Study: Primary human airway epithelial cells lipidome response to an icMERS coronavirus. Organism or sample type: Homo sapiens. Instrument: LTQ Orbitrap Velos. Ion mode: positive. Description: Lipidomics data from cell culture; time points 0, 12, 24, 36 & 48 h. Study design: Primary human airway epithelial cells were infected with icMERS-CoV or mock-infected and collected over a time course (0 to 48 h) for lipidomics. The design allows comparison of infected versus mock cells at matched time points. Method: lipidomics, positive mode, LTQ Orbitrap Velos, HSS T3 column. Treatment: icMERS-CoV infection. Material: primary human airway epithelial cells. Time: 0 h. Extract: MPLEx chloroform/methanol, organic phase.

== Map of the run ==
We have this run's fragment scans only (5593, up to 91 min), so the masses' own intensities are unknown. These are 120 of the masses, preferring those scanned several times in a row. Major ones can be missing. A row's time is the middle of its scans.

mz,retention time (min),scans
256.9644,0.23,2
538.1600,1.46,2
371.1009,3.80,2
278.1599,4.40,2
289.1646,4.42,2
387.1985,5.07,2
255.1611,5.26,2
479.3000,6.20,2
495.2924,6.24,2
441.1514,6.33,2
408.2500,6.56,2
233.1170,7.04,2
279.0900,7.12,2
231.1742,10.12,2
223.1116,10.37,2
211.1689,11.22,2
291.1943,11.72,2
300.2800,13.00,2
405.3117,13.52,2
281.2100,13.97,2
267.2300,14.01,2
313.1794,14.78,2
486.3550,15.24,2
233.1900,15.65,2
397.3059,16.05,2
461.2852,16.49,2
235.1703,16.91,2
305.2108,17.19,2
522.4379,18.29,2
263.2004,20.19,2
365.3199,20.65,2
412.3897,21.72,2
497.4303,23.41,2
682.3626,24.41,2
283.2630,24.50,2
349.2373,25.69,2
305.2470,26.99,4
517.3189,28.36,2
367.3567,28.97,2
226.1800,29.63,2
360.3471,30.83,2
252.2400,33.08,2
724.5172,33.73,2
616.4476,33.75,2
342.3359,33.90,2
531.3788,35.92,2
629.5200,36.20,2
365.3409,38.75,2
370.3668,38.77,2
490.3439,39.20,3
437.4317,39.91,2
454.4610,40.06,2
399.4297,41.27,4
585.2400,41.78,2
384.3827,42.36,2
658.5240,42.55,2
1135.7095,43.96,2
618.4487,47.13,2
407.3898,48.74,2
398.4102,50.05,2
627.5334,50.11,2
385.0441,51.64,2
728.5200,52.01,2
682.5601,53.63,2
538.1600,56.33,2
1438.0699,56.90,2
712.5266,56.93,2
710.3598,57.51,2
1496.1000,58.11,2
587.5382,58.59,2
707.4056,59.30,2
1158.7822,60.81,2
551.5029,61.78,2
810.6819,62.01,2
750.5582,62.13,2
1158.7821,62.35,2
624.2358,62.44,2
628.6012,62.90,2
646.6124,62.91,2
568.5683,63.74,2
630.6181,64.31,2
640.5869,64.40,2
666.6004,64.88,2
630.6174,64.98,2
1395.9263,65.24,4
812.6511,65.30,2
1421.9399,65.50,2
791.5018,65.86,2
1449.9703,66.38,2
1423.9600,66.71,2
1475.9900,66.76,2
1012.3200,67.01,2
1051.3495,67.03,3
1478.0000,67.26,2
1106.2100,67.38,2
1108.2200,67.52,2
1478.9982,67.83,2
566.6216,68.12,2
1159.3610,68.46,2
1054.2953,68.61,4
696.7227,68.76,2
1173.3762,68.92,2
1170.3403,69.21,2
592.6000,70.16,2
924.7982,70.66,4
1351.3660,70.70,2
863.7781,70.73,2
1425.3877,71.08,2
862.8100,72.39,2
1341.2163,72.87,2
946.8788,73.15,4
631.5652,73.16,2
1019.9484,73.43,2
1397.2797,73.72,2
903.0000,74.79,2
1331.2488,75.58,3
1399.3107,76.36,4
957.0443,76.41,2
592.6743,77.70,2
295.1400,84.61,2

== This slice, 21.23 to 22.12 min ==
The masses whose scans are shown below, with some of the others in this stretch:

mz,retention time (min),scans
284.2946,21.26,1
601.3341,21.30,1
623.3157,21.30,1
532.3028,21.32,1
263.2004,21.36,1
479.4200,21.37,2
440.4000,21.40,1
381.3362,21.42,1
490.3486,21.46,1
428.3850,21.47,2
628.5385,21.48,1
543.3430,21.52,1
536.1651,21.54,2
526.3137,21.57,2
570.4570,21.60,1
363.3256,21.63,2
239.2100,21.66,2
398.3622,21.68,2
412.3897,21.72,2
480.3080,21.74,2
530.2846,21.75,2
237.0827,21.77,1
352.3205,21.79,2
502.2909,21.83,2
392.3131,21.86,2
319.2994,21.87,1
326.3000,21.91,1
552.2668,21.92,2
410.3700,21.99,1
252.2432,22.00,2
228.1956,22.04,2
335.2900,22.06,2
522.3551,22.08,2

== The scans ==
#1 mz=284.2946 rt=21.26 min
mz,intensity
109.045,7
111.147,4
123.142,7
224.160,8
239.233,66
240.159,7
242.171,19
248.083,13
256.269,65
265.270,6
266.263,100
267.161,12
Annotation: Ion formula probably C18H38NO+. Some main peaks are unassigned, so the spectrum may be mixed.

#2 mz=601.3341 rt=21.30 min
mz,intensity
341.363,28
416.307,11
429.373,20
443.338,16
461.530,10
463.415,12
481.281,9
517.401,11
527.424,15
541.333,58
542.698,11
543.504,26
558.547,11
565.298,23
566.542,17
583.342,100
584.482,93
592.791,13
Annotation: The ion is C27H54O12P+. This ion alone may not settle the call. Some main peaks are unassigned, so the spectrum may be mixed.

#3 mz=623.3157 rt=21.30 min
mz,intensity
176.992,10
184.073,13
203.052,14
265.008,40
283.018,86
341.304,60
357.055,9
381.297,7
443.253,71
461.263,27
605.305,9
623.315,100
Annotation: Likely the lipid LPI 18:0 (C27H53O12P, [M+Na]+).
Assigned peaks:
m/z 176.992 C3H7NaO5P+
m/z 203.052 C6H12NaO6+
m/z 265.008 C6H11NaO8P+
m/z 283.018 C6H13NaO9P+
m/z 341.304 C21H41O3+
m/z 357.055 C9H19NaO11P+
m/z 381.297 C21H42NaO4+
m/z 443.253 C21H41NaO6P+
m/z 461.263 C21H43NaO7P+
m/z 605.305 C27H51NaO11P+ (H2O lost)
m/z 623.315 C27H53NaO12P+ (precursor)

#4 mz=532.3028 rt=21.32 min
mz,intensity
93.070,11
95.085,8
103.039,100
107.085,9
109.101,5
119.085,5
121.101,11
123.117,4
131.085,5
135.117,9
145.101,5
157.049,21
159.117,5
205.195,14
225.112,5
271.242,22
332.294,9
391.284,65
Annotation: Ion formula probably C26H47NO8P+. Likely class: Glycerophospholipids.
Assigned peaks:
m/z 93.070 C7H9+
m/z 95.085 C7H11+
m/z 103.039 C4H7O3+
m/z 107.085 C8H11+
m/z 109.101 C8H13+
m/z 119.085 C9H11+
m/z 121.101 C9H13+
m/z 123.117 C9H15+
m/z 131.085 C10H11+
m/z 135.117 C10H15+
m/z 145.101 C11H13+
m/z 157.049 C7H9O4+
m/z 159.117 C12H15+
m/z 205.195 C15H25+
m/z 225.112 C12H17O4+
m/z 271.242 C20H31+
m/z 332.294 C22H38NO+
m/z 391.284 C24H39O4+

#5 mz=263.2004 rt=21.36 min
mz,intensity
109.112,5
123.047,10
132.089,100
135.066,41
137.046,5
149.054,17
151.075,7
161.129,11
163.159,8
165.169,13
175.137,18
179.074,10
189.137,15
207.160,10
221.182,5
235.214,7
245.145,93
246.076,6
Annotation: The ion is C17H27O2+. A better scan would help confirm this. Some main peaks are unassigned, so the spectrum may be mixed.

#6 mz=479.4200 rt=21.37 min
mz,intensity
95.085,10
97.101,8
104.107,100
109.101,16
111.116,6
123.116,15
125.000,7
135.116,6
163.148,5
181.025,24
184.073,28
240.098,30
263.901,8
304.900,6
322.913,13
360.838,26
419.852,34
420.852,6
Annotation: Ion formula probably C29H55N2O3+.

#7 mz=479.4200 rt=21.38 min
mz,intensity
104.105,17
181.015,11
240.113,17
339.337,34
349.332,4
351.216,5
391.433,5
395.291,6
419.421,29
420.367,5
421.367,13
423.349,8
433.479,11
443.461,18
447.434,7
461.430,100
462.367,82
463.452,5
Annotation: Ion formula probably C29H55N2O3+. A better scan would help confirm this. Some main peaks are unassigned, so the spectrum may be mixed.

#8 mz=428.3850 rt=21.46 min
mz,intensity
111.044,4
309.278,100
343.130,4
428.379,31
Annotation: Ranked ion formulas (unconfirmed): C24H50N3O3+ 0.17.

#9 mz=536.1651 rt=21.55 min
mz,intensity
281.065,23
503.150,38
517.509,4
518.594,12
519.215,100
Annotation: Reads as siloxane background ion. A better scan would help confirm this.

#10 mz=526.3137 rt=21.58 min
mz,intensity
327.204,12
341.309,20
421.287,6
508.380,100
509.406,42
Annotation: Ion formula probably C24H49NO9P+. Some main peaks are unassigned, so the spectrum may be mixed.

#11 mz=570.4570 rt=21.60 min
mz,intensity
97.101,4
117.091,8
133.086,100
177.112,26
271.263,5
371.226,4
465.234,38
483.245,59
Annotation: Likely formula C29H60O9 ([M+NH4]+, ion C29H64NO9+). Likely class: Organooxygen compounds.
Chance of each structure for C29H60O9 [M+NH4]+:
43% CCCCCCCCCCCCCOCCOCCOCCOCCOCCOCCOCCOCCO
15% CCCCCCCCCCCC(C)OCCOCCOCCOCCOCCOCCOCCOCCO
5% CC(C)CCCCCCCCCCOCCOCCOCCOCCOCCOCCOCCOCCO
37% not listed
Assigned peaks:
m/z 97.101 C7H13+
m/z 117.091 C6H13O2+
m/z 133.086 C6H13O3+
m/z 177.112 C8H17O4+
m/z 271.263 C17H35O2+
m/z 371.226 C16H35O9+

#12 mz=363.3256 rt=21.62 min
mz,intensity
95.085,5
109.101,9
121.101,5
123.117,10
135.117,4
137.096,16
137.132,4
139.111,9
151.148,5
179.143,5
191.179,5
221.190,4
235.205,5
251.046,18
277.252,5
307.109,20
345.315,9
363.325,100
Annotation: Ion formula probably C24H43O2+.
Assigned peaks:
m/z 95.085 C7H11+
m/z 109.101 C8H13+
m/z 121.101 C9H13+
m/z 123.117 C9H15+
m/z 135.117 C10H15+
m/z 137.096 C9H13O+
m/z 137.132 C10H17+
m/z 139.111 C9H15O+
m/z 151.148 C11H19+
m/z 179.143 C12H19O+
m/z 191.179 C14H23+
m/z 221.190 C15H25O+
m/z 235.205 C16H27O+
m/z 277.252 C19H33O+ (C5H10O lost)
m/z 345.315 C24H41O+ (H2O lost)
m/z 363.325 C24H43O2+ (precursor)

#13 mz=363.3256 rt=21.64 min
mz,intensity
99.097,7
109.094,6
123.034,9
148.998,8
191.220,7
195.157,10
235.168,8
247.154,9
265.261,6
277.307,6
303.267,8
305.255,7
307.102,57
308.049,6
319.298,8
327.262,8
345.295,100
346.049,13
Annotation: Ion formula probably C24H43O2+. A better scan would help confirm this. Some main peaks are unassigned, so the spectrum may be mixed.

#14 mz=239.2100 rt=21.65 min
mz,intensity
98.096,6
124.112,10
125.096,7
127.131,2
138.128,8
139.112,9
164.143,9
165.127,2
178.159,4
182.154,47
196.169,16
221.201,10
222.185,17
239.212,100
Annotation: Likely formula C14H26N2O ([M+H]+, ion C14H27N2O+).
Assigned peaks:
m/z 98.096 C6H12N+
m/z 124.112 C8H14N+
m/z 125.096 C8H13O+
m/z 138.128 C9H16N+
m/z 139.112 C9H15O+
m/z 164.143 C11H18N+ (C3H9NO lost)
m/z 165.127 C11H17O+ (C3H10N2 lost)
m/z 178.159 C12H20N+ (C2H7NO lost)
m/z 182.154 C11H20NO+ (C3H7N lost)
m/z 196.169 C12H22NO+ (C2H5N lost)
m/z 221.201 C14H25N2+ (H2O lost)
m/z 222.185 C14H24NO+ (NH3 lost)
m/z 239.212 C14H27N2O+ (precursor)

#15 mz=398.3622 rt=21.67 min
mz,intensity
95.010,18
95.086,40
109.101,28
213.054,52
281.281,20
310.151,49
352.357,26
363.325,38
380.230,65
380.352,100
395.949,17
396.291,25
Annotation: The ion is C24H48NO3+.

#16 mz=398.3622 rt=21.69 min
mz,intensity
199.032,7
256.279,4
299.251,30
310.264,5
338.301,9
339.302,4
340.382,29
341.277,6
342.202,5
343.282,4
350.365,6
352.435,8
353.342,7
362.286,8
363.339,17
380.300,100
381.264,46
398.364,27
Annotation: The ion is C24H48NO3+. A better scan would help confirm this. Some main peaks are unassigned, so the spectrum may be mixed.

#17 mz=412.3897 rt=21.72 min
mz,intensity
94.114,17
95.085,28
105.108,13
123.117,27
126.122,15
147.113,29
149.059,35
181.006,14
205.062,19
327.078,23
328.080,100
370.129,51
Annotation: Small ions: 147.113 C6H15N2O2+, 123.117 C9H15+, 95.085 C7H11+.

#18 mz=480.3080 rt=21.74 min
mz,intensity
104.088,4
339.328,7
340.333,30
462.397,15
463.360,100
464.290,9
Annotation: The ion is C23H47NO7P+. A better scan would help confirm this. Some main peaks are unassigned, so the spectrum may be mixed.

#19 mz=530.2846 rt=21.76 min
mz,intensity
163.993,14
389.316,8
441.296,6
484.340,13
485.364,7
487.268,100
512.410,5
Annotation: The ion is C24H46NNaO8P+. A better scan would help confirm this.

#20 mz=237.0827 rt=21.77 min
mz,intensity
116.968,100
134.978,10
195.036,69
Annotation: Reads as inorganic or metal-containing ion.

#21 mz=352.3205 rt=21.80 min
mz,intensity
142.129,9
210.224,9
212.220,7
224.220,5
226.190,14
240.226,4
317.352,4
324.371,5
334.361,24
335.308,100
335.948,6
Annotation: The ion is C22H42NO2+. A better scan would help confirm this. Some main peaks are unassigned, so the spectrum may be mixed.

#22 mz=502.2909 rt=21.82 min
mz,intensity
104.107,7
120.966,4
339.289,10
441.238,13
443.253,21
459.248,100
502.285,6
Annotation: Likely the lipid LPE 18:1 (C23H46NO7P, [M+Na]+).
Assigned peaks:
m/z 104.107 C5H14NO+
m/z 339.289 C21H39O3+
m/z 441.238 C21H39NaO6P+ (C2H7NO lost)
m/z 459.248 C21H41NaO7P+ (C2H5N lost)
m/z 502.285 C23H46NNaO7P+ (precursor)

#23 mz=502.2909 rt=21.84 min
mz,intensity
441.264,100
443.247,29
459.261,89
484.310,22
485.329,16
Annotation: The ion is C23H46NNaO7P+. A better scan would help confirm this. Some main peaks are unassigned, so the spectrum may be mixed.

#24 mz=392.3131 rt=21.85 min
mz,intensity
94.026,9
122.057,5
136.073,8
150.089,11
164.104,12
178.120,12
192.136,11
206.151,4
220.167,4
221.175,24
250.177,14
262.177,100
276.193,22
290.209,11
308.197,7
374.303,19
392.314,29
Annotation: Neutral losses: H2O to 374.303. Ranked ion formulas (unconfirmed): C22H43NNaO3+ 0.15.

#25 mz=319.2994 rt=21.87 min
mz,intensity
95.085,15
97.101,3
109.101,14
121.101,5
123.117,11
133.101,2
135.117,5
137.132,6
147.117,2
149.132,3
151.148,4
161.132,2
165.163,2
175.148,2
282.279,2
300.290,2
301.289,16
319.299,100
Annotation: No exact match. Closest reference: FA 18:2 ([M+H-H2O]+ 263.2369), shifted by +56.0626 (+C4H8). Ion formula C22H39O+. Reads as C4H8 more (longer chain). The formula is firmer than the structure.
Assigned peaks:
m/z 95.085 C7H11+
m/z 97.101 C7H13+
m/z 109.101 C8H13+
m/z 121.101 C9H13+
m/z 123.117 C9H15+
m/z 133.101 C10H13+
m/z 135.117 C10H15+
m/z 137.132 C10H17+
m/z 147.117 C11H15+
m/z 149.132 C11H17+
m/z 151.148 C11H19+
m/z 161.132 C12H17+
m/z 165.163 C12H21+
m/z 175.148 C13H19+
m/z 301.289 C22H37+ (H2O lost)
m/z 319.299 C22H39O+ (precursor)

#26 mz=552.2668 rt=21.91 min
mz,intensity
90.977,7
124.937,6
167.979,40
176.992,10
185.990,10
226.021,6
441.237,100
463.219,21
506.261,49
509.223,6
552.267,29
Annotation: Neutral losses: CH2O2 to 506.261. Ranked ion formulas (unconfirmed): C28H39N3NaO7+ 0.20.

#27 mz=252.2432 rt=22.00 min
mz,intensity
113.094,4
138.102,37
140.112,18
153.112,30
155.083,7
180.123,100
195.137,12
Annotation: The ion is C15H30N3+. A better scan would help confirm this. Some main peaks are unassigned, so the spectrum may be mixed.

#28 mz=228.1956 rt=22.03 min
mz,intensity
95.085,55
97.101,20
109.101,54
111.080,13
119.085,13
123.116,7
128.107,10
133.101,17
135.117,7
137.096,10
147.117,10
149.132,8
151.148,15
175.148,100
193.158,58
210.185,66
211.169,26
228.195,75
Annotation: The ion is C13H26NO2+. Likely class: Fatty Acyls.
Assigned peaks:
m/z 95.085 C7H11+
m/z 97.101 C7H13+
m/z 109.101 C8H13+
m/z 111.080 C7H11O+
m/z 119.085 C9H11+
m/z 123.116 C9H15+
m/z 128.107 C7H14NO+
m/z 133.101 C10H13+
m/z 135.117 C10H15+
m/z 147.117 C11H15+
m/z 149.132 C11H17+
m/z 151.148 C11H19+ (C2H7NO2 lost)
m/z 175.148 C13H19+ (2 H2O + NH3 lost)
m/z 193.158 C13H21O+ (H2O + NH3 lost)
m/z 210.185 C13H24NO+ (H2O lost)
m/z 211.169 C13H23O2+ (NH3 lost)
m/z 228.195 C13H26NO2+ (precursor)

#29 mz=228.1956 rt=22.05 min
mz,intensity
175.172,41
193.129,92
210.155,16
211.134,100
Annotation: The ion is C13H26NO2+. A better scan would help confirm this. Some main peaks are unassigned, so the spectrum may be mixed.

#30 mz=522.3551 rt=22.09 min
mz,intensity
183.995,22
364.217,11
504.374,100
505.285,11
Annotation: The ion is C26H53NO7P+. A better scan would help confirm this. Some main peaks are unassigned, so the spectrum may be mixed.

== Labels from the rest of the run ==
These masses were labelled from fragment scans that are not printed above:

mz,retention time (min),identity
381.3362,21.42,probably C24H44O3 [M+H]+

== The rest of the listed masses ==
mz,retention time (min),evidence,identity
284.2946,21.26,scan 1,tentatively C18H38NO+ (the spectrum may be mixed)
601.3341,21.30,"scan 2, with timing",probably [M+H]+ of the molecule that gives 623.3157 (likely LPI 18:0)
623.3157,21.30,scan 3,"likely LPI 18:0, C27H53O12P [M+Na]+"
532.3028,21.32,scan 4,tentatively C26H47NO8P+
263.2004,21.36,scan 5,probably C17H27O2+ (the spectrum may be mixed)
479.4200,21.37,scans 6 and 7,tentatively C29H55N2O3+
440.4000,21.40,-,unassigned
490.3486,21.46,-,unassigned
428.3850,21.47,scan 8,unassigned
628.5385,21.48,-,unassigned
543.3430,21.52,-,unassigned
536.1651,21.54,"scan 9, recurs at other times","probably a siloxane background ion (perhaps background, or a peak's tail)"
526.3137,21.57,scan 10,tentatively C24H49NO9P+ (the spectrum may be mixed)
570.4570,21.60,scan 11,probably C29H60O9 [M+NH4]+
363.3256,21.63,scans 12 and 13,tentatively C24H43O2+
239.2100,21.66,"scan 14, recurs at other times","probably C14H26N2O [M+H]+ (perhaps background, or a peak's tail)"
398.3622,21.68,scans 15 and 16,probably C24H48NO3+
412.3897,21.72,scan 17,unassigned
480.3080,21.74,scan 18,probably C23H47NO7P+ (the spectrum may be mixed)
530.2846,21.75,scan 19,probably C24H46NNaO8P+
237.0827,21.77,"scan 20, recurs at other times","probably an inorganic or metal-containing ion (perhaps background, or a peak's tail)"
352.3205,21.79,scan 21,probably C22H42NO2+ (the spectrum may be mixed)
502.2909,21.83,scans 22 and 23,"likely LPE 18:1, C23H46NO7P [M+Na]+"
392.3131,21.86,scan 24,unassigned
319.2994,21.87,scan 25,C22H39O+
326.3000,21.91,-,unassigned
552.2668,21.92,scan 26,unassigned
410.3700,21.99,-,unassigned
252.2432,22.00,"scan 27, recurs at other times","probably C15H30N3+ (the spectrum may be mixed) (perhaps background, or a peak's tail)"
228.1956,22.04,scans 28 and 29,C13H26NO2+
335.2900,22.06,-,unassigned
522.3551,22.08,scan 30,probably C26H53NO7P+ (the spectrum may be mixed)

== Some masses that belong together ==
- At 21.30 min, 2 masses probably come from one molecule, likely LPI 18:0 (C27H53O12P): 623.3157 [M+Na]+ and 601.3341 [M+H]+.